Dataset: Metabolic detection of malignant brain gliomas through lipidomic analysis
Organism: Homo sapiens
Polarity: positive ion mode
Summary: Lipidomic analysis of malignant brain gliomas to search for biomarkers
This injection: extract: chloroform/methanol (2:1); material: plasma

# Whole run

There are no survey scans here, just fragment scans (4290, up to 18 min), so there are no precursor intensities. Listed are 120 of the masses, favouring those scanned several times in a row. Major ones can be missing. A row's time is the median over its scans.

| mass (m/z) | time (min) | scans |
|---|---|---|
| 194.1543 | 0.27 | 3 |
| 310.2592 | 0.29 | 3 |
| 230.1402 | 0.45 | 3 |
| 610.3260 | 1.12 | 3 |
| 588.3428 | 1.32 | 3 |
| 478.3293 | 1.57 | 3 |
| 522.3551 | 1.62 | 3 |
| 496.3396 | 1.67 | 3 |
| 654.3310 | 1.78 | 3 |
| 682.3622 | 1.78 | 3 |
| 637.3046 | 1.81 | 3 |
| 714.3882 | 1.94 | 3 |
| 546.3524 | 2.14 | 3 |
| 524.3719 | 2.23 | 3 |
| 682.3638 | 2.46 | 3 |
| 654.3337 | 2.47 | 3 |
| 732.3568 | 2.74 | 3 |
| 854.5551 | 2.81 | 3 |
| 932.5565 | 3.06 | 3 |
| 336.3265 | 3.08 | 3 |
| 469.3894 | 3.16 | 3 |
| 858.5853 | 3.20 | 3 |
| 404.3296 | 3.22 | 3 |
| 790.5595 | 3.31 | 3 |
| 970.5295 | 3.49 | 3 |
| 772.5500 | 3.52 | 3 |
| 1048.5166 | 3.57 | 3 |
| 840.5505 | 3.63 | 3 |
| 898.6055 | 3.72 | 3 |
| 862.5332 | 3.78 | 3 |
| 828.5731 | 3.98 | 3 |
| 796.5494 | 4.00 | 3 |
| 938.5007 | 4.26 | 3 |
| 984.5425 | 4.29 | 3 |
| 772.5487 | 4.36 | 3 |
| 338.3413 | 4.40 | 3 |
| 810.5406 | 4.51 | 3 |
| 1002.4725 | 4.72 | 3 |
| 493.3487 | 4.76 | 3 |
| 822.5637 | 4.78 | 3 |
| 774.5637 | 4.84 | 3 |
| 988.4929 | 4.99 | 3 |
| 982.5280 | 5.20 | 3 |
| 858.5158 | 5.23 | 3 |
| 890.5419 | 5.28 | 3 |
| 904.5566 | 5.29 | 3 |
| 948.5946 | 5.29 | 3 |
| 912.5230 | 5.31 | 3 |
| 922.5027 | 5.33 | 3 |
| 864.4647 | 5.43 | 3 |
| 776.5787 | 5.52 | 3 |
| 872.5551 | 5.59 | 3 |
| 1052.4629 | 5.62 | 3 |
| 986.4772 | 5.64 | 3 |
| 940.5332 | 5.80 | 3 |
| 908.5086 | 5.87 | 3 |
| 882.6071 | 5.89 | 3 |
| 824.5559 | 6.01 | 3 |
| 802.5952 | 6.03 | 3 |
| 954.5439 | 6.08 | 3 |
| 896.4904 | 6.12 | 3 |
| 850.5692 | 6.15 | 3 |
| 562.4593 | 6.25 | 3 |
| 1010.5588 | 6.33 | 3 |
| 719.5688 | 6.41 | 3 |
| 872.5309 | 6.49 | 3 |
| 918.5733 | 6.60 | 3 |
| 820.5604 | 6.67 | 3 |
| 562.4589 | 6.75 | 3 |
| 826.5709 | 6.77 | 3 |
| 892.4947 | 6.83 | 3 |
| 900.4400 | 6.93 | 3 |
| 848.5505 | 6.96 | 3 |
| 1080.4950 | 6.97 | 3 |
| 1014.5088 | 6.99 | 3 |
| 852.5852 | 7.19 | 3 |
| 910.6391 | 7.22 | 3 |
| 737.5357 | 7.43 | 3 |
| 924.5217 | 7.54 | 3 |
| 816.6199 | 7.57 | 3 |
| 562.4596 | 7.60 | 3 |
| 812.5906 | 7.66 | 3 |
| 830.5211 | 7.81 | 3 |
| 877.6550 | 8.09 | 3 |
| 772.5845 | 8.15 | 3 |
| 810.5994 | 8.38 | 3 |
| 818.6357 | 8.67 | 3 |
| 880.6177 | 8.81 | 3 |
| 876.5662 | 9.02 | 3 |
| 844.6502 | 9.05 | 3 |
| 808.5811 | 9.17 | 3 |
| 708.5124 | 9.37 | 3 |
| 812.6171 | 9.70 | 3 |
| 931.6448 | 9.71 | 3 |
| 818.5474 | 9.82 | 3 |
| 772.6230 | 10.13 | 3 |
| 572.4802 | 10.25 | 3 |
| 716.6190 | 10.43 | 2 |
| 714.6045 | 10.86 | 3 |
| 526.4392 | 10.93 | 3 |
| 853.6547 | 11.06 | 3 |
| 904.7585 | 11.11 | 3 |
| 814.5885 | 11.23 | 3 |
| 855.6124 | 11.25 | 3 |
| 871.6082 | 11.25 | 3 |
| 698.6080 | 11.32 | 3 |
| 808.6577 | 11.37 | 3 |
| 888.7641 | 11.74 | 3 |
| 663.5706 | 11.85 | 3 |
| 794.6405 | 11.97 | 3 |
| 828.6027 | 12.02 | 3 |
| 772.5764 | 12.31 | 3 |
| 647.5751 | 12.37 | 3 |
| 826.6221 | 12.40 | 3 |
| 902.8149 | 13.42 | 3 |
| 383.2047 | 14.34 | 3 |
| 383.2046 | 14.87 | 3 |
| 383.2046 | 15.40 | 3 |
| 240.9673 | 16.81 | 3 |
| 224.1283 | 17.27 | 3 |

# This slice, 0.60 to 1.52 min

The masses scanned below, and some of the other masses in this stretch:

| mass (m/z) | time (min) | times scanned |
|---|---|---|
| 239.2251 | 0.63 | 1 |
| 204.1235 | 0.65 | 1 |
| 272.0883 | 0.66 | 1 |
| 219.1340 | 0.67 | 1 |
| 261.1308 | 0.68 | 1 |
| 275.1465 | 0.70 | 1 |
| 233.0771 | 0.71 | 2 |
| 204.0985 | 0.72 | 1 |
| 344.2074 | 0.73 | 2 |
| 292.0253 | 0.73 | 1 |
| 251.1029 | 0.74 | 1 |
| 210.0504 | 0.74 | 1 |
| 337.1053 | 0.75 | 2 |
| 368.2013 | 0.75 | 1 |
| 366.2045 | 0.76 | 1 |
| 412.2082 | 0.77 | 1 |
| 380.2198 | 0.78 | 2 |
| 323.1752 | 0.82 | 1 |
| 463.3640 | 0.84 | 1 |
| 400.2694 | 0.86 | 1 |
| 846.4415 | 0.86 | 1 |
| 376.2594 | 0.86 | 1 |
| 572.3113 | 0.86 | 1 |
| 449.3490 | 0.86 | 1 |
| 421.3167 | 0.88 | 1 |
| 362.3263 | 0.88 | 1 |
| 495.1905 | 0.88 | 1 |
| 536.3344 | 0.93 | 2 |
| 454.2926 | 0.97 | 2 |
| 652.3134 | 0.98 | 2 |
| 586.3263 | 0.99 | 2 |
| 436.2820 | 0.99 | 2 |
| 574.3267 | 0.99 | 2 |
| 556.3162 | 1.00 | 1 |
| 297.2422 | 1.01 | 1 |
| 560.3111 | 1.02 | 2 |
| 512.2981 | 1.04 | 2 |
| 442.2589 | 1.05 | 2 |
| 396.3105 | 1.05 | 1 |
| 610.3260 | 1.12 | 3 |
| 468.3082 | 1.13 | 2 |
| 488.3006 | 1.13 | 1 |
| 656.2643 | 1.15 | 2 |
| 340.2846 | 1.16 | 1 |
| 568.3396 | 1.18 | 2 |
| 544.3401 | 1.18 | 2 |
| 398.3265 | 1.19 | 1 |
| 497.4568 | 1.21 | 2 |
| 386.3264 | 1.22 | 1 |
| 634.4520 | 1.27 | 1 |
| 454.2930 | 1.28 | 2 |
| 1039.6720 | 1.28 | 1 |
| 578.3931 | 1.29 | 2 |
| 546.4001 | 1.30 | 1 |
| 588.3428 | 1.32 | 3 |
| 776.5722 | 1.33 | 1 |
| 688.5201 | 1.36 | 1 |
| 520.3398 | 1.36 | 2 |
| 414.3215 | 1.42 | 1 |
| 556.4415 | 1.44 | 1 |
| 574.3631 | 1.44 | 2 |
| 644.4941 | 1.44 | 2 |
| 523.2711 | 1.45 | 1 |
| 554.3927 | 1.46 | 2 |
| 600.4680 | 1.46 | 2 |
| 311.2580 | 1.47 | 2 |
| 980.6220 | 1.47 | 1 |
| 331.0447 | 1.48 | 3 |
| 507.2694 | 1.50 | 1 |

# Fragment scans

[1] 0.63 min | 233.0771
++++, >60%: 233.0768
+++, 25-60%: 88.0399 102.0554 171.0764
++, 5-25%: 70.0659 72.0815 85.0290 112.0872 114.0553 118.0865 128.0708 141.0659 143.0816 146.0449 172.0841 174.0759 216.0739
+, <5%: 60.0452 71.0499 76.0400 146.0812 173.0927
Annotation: Composition C8H13N2O6+; not identified further. Confidence 0.99. Likely class: Carboxylic acids and derivatives.
Assigned peaks: 60.0452 = C2H6NO+ | 70.0659 = C4H8N+ | 71.0499 = C4H7O+ | 72.0815 = C4H10N+ | 76.0400 = C2H6NO2+ | 85.0290 = C4H5O2+ | 88.0399 = C3H6NO2+ | 102.0554 = C4H8NO2+ | 114.0553 = C5H8NO2+ | 118.0865 = C5H12NO2+ | 128.0708 = C6H10NO2+ | 141.0659 = C6H9N2O2+ (C2H4O4 lost) | 143.0816 = C6H11N2O2+ (C2H2O4 lost) | 146.0449 = C5H8NO4+ (C3H5NO2 lost) | 146.0812 = C6H12NO3+ (C2HNO3 lost) | 171.0764 = C7H11N2O3+ (CH2O3 lost) | 174.0759 = C7H12NO4+ (CHNO2 lost) | 216.0739 = C8H12N2O5+• | 233.0768 = C8H13N2O6+ (precursor)

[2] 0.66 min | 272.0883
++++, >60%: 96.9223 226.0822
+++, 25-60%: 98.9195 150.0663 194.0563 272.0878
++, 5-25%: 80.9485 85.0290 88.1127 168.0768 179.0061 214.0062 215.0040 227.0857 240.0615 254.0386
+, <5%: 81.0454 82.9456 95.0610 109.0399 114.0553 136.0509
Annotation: C10H14N3O6+; most likely C10H13N3O6 as [M+H]+. No structure assigned. Confidence 0.93. Likely class: Carboxylic acids and derivatives.
Assigned peaks: 81.0454 = C4H5N2+ | 85.0290 = C4H5O2+ | 109.0399 = C5H5N2O+ | 114.0553 = C5H8NO2+ | 150.0663 = C7H8N3O+ | 168.0768 = C7H10N3O2+ | 194.0563 = C8H8N3O3+ (C2H6O3 lost) | 226.0822 = C9H12N3O4+ (CH2O2 lost) | 240.0615 = C9H10N3O5+ (CH4O lost) | 272.0878 = C10H14N3O6+ (precursor)

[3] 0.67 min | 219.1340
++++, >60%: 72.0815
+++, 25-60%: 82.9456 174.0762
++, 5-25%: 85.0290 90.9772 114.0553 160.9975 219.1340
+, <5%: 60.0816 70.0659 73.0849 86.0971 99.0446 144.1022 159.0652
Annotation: C9H19N2O4+; most likely C9H18N2O4 as [M+H]+. No structure assigned. Confidence 0.96. Likely class: Carboxylic acids and derivatives.
Assigned peaks: 72.0815 = C4H10N+ | 85.0290 = C4H5O2+ | 114.0553 = C5H8NO2+ | 174.0762 = C7H12NO4+ (C2H7N lost) | 219.1340 = C9H19N2O4+ (precursor)

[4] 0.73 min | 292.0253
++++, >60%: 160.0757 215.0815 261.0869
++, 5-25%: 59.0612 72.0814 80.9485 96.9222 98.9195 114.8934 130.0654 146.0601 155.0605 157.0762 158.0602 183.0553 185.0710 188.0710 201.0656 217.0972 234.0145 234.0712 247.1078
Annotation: By mass alone: 72.0814 C4H10N+, 59.0612 C2H7N2+. No confident formula. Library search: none.

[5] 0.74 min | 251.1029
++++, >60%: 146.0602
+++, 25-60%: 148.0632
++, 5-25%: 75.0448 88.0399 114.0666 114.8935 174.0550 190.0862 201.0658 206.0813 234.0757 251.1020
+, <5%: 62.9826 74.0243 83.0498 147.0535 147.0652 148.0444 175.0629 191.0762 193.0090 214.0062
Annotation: C12H15N2O4+; most likely C12H14N2O4 as [M+H]+. No structure assigned. Confidence 0.92.
Assigned peaks: 75.0448 = C3H7O2+ | 88.0399 = C3H6NO2+ | 146.0602 = C9H8NO+ | 148.0632 = C8H8N2O+• | 174.0550 = C10H8NO2+ (C2H7NO2 lost) | 190.0862 = C11H12NO2+ (CH3NO2 lost) | 201.0658 = C11H9N2O2+ | 206.0813 = C11H12NO3+ (CH3NO lost) | 234.0757 = C12H12NO4+ (NH3 lost) | 251.1020 = C12H15N2O4+ (precursor)

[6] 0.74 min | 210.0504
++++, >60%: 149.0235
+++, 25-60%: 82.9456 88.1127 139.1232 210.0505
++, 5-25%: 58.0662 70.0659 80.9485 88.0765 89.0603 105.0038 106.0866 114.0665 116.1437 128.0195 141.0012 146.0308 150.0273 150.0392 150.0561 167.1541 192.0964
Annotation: By mass alone: 89.0603 C4H9O2+, 58.0662 C3H8N+. No confident formula. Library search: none.

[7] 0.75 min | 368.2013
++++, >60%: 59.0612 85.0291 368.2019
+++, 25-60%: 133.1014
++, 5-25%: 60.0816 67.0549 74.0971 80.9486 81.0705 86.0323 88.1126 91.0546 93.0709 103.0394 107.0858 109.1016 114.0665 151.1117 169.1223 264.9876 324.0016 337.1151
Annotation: By mass alone: 133.1014 C10H13+, 109.1016 C8H13+, 107.0858 C8H11+, 103.0394 C4H7O3+, 93.0709 C7H9+, 91.0546 C7H7+, 88.1126 C5H14N+, 85.0291 C4H5O2+, 81.0705 C6H9+, 74.0971 C4H12N+, 67.0549 C5H7+, 60.0816 C3H10N+, 59.0612 C2H7N2+. Commonly read as 85.0291 (the acylcarnitine marker), though other structures fit. No confident formula. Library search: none.

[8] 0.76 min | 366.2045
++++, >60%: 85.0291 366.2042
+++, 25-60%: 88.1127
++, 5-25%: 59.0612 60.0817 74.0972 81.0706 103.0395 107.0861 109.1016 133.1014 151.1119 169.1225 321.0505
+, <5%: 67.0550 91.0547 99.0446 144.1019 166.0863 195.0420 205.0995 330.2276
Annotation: By mass alone: 133.1014 C10H13+, 109.1016 C8H13+, 107.0861 C8H11+, 103.0395 C4H7O3+, 91.0547 C7H7+, 88.1127 C5H14N+, 85.0291 C4H5O2+, 81.0706 C6H9+, 74.0972 C4H12N+, 67.0550 C5H7+, 60.0817 C3H10N+, 59.0612 C2H7N2+. Commonly read as 85.0291 (the acylcarnitine marker), though other structures fit. No confident formula. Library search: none.

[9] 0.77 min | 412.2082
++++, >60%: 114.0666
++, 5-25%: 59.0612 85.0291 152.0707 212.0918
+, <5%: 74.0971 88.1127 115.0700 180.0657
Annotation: By mass alone: 85.0291 C4H5O2+, 59.0612 C2H7N2+. Tentative formulas, best first: C19H30N3O7+, score 0.14. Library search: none.

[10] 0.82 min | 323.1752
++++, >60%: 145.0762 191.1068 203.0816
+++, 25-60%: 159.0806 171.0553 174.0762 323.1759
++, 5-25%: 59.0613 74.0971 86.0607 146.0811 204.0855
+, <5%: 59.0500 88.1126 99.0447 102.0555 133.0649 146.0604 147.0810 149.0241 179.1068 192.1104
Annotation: Ion formula probably C20H23N2O2+. Confidence 0.57.
Assigned peaks: 59.0613 = C2H7N2+ | 74.0971 = C4H12N+ | 86.0607 = C4H8NO+ | 99.0447 = C5H7O2+ | 102.0555 = C4H8NO2+ | 145.0762 = C9H9N2+ | 147.0810 = C10H11O+ | 159.0806 = C11H11O+ | 171.0553 = C10H7N2O+ | 191.1068 = C12H15O2+ | 203.0816 = C11H11N2O2+ | 323.1759 = C20H23N2O2+ (precursor)

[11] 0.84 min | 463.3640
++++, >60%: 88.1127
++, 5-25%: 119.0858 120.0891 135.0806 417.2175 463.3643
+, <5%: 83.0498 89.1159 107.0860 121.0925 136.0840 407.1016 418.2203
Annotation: By mass alone: 119.0858 C9H11+, 88.1127 C5H14N+. Tentative formulas, best first: C26H47N4O3+, score 0.34. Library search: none.

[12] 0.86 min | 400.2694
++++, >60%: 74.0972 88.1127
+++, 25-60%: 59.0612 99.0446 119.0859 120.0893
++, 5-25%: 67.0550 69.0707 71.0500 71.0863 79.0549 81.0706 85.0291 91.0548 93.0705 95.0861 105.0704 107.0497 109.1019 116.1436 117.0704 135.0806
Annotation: By mass alone: 119.0859 C9H11+, 117.0704 C9H9+, 116.1436 C7H18N+, 109.1019 C8H13+, 105.0704 C8H9+, 95.0861 C7H11+, 93.0705 C7H9+, 91.0548 C7H7+, 88.1127 C5H14N+, 85.0291 C4H5O2+, 81.0706 C6H9+, 79.0549 C6H7+, 74.0972 C4H12N+, 71.0863 C5H11+, 71.0500 C4H7O+, 69.0707 C5H9+, 67.0550 C5H7+, 59.0612 C2H7N2+. No confident formula. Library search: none.

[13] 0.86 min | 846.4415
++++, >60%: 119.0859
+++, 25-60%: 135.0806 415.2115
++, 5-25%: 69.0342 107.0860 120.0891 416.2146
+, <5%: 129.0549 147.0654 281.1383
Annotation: By mass alone: 119.0859 C9H11+, 107.0860 C8H11+, 69.0342 C4H5O+. No confident formula. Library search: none.

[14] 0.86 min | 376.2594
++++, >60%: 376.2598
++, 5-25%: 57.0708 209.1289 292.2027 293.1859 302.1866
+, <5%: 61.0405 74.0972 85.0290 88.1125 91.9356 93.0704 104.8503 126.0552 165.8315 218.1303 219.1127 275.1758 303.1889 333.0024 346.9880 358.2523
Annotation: Likely CC(C)(C)C(=O)Nc1cc(NC(=O)C(C)(C)C)cc(NC(=O)C(C)(C)C)c1 (C21H33N3O3, [M+H]+). Confidence 0.72. Likely class: Benzene and substituted derivatives.
Assigned peaks: 57.0708 = C4H9+ | 74.0972 = C4H12N+ | 85.0290 = C4H5O2+ | 88.1125 = C5H14N+ | 93.0704 = C7H9+ | 126.0552 = C6H8NO2+ | 209.1289 = C11H17N2O2+ | 218.1303 = C12H16N3O+ | 219.1127 = C12H15N2O2+ | 275.1758 = C16H23N2O2+ | 292.2027 = C16H26N3O2+ (C5H8O lost) | 293.1859 = C16H25N2O3+ (C5H9N lost) | 302.1866 = C17H24N3O2+ (C4H10O lost) | 358.2523 = C21H32N3O2+ (H2O lost) | 376.2598 = C21H34N3O3+ (precursor)
Structure candidates for C21H33N3O3 [M+H]+, most likely first: 0.72 CC(C)(C)C(=O)Nc1cc(NC(=O)C(C)(C)C)cc(NC(=O)C(C)(C)C)c1 | 0.28 not listed

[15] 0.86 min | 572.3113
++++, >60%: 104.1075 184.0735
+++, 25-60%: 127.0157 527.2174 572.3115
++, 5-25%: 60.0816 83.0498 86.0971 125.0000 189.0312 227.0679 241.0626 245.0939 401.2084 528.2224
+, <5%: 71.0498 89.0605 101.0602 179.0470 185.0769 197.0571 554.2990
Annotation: By mass alone: 104.1075 C5H14NO+, 86.0971 C5H12N+, 83.0498 C5H7O+, 60.0816 C3H10N+. Commonly read as 104.1075 (choline), though other structures fit. No confident formula. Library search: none.

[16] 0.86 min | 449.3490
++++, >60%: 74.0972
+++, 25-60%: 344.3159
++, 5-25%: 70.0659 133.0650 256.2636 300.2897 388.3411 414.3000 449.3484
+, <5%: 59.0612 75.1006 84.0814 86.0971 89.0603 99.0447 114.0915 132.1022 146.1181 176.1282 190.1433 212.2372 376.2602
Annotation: By mass alone: 74.0972 C4H12N+, 70.0659 C4H8N+. Tentative formulas, best first: C25H45N4O3+, score 0.20. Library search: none.

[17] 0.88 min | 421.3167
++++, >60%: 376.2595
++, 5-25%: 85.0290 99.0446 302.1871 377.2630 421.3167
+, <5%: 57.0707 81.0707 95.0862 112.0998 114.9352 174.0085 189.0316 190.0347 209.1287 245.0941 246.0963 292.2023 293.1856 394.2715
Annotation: Losses from the precursor: C2H7N to 376.2595. By mass alone: 85.0290 C4H5O2+. Tentative formulas, best first: C23H41N4O3+, score 0.21. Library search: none.

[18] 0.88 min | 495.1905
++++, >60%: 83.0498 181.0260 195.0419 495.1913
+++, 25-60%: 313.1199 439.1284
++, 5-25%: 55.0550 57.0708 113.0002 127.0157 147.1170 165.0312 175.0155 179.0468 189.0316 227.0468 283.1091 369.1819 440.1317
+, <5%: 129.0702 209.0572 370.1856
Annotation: Losses from the precursor: C4H8 to 439.1284. By mass alone: 147.1170 C11H15+, 129.0702 C10H9+, 83.0498 C5H7O+, 57.0708 C4H9+, 55.0550 C4H7+. Tentative formulas, best first: C21H37O9P2+, score 0.27. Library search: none.

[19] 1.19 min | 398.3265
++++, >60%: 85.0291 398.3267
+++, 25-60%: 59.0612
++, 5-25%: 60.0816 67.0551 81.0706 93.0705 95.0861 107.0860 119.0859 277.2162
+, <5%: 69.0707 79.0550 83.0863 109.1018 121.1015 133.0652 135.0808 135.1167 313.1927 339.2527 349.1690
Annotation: Fragments are those of a acylcarnitine. Mass fits CAR 16:1, C23H43NO4, as [M+H]+.
Assigned peaks: 60.0816 = C3H10N+ | 67.0551 = C5H7+ | 69.0707 = C5H9+ | 81.0706 = C6H9+ | 85.0291 = C4H5O2+ | 93.0705 = C7H9+ | 95.0861 = C7H11+ | 107.0860 = C8H11+ | 119.0859 = C9H11+ | 121.1015 = C9H13+ | 135.0808 = C9H11O+ | 398.3267 = C23H44NO4+ (precursor)

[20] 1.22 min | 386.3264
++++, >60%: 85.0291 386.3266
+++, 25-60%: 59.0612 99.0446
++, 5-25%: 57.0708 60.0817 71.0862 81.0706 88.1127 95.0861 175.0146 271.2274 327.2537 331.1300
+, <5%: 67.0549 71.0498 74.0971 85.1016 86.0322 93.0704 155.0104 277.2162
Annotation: Fragments are those of a acylcarnitine. Mass fits CAR 15:0, C22H43NO4, as [M+H]+.
Assigned peaks: 57.0708 = C4H9+ | 60.0817 = C3H10N+ | 67.0549 = C5H7+ | 71.0498 = C4H7O+ | 71.0862 = C5H11+ | 81.0706 = C6H9+ | 85.0291 = C4H5O2+ | 85.1016 = C6H13+ | 88.1127 = C5H14N+ | 95.0861 = C7H11+ | 99.0446 = C5H7O2+ | 271.2274 = C16H31O3+ | 327.2537 = C19H35O4+ (C3H9N lost) | 386.3266 = C22H44NO4+ (precursor)

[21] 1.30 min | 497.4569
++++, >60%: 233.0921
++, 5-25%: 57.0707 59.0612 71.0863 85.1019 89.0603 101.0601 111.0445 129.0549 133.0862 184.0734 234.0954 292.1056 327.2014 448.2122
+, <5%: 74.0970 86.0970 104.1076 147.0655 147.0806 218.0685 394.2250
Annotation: Composition C31H61O4+; not identified further. A better scan would help confirm this. Much of the strong signal is not assigned to this ion.

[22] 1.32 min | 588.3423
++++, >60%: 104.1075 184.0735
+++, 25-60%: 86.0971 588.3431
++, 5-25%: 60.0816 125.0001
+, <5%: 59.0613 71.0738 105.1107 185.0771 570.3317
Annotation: By mass alone: 104.1075 C5H14NO+, 86.0971 C5H12N+, 60.0816 C3H10N+. Commonly read as 104.1075 (choline), though other structures fit. No confident formula. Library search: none.

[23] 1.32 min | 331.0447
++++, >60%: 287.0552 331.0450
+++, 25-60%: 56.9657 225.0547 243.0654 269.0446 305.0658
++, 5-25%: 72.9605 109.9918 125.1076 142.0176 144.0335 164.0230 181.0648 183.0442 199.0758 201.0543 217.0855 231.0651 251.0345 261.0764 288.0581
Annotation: Losses from the precursor: CO2 to 287.0552. By mass alone: 125.1076 C7H13N2+. No confident formula. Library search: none.

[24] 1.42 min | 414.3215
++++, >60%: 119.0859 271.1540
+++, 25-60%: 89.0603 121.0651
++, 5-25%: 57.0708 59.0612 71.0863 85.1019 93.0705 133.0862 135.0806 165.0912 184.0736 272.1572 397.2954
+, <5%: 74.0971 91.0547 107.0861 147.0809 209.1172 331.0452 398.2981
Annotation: Composition C23H44NO5+; not identified further. Confidence 0.98.
Assigned peaks: 57.0708 = C4H9+ | 71.0863 = C5H11+ | 85.1019 = C6H13+ | 91.0547 = C7H7+ | 93.0705 = C7H9+ | 107.0861 = C8H11+ | 119.0859 = C9H11+ | 121.0651 = C8H9O+ | 135.0806 = C9H11O+ | 165.0912 = C10H13O2+ | 209.1172 = C12H17O3+ | 271.1540 = C14H23O5+ | 397.2954 = C23H41O5+ (NH3 lost)

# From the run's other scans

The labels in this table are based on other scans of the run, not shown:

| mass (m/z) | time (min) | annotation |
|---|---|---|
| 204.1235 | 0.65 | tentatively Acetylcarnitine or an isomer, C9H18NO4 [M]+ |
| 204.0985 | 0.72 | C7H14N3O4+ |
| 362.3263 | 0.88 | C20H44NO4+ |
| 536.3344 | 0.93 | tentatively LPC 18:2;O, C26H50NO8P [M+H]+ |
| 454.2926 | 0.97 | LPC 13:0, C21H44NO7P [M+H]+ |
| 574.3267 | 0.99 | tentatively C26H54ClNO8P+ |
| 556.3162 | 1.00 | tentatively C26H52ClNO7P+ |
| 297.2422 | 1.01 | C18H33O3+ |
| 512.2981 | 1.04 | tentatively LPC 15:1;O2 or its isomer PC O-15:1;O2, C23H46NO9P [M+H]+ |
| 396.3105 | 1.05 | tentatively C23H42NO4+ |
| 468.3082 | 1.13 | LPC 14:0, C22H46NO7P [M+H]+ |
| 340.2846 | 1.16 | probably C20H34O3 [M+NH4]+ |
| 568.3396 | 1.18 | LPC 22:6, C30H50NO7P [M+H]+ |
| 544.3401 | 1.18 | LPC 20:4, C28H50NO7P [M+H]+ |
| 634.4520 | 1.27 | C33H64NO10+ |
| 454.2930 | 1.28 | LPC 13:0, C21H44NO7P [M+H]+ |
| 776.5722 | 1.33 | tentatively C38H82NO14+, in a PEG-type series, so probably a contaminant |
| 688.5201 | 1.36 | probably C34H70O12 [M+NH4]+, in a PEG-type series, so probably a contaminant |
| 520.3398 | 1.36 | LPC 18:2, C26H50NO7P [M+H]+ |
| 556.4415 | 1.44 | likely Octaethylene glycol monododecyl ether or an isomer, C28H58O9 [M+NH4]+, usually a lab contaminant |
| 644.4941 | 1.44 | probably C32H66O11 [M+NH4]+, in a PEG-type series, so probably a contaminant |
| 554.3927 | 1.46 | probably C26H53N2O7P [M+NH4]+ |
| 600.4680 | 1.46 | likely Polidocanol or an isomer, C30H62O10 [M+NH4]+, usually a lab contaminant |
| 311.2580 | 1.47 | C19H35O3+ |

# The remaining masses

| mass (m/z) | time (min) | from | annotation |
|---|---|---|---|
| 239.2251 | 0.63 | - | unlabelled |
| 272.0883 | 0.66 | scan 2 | probably C10H13N3O6 [M+H]+ |
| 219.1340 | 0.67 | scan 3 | probably C9H18N2O4 [M+H]+ |
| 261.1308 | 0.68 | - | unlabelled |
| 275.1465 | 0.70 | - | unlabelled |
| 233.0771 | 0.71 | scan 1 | C8H13N2O6+ |
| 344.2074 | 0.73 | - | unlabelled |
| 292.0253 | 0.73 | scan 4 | unlabelled |
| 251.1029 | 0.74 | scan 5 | probably C12H14N2O4 [M+H]+ |
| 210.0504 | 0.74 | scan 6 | unlabelled |
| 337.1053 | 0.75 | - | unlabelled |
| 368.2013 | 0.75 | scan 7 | unlabelled |
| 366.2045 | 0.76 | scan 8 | unlabelled |
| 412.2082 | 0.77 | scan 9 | unlabelled |
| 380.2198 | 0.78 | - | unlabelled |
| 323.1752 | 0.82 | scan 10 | tentatively C20H23N2O2+ |
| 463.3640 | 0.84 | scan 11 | unlabelled |
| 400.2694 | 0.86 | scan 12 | unlabelled |
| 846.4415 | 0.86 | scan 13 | unlabelled |
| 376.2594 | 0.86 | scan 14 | likely CC(C)(C)C(=O)Nc1cc(NC(=O)C(C)(C)C)cc(NC(=O)C(C)(C)C)c1, C21H33N3O3 [M+H]+, usually a lab contaminant |
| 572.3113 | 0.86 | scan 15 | unlabelled |
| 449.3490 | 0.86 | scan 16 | unlabelled |
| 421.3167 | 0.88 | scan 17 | unlabelled |
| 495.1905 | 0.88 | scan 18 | unlabelled |
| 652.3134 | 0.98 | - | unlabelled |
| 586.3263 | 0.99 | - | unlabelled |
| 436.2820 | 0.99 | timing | probably [M+H-H2O]+ of the molecule that gives 454.2926 (LPC 13:0) |
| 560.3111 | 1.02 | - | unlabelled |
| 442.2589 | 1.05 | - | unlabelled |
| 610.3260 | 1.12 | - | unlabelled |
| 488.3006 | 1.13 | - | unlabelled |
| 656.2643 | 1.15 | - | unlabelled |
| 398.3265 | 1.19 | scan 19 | CAR 16:1, C23H43NO4 [M+H]+ |
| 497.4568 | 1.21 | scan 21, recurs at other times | probably C31H61O4+ (the spectrum may be mixed) (perhaps background, or a peak's tail) |
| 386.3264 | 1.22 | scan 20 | CAR 15:0, C22H43NO4 [M+H]+ |
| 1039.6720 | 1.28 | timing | probably [2M+H]+ of the molecule that gives 520.3398 (LPC 18:2) |
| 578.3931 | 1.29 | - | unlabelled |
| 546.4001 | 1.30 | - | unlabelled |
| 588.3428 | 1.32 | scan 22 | unlabelled |
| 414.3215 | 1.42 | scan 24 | C23H44NO5+ |
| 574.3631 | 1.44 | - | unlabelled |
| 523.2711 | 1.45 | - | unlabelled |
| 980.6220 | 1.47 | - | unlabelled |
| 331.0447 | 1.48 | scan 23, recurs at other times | unlabelled (perhaps background, or a peak's tail) |
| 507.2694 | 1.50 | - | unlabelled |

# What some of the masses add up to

- At 0.97 min, 2 masses probably come from one molecule, LPC 13:0 (C21H44NO7P): 454.2926 [M+H]+ and 436.2820 [M+H-H2O]+.
- At 1.36 min, 2 masses probably come from one molecule, LPC 18:2 (C26H50NO7P): 520.3398 [M+H]+ and 1039.6720 [2M+H]+.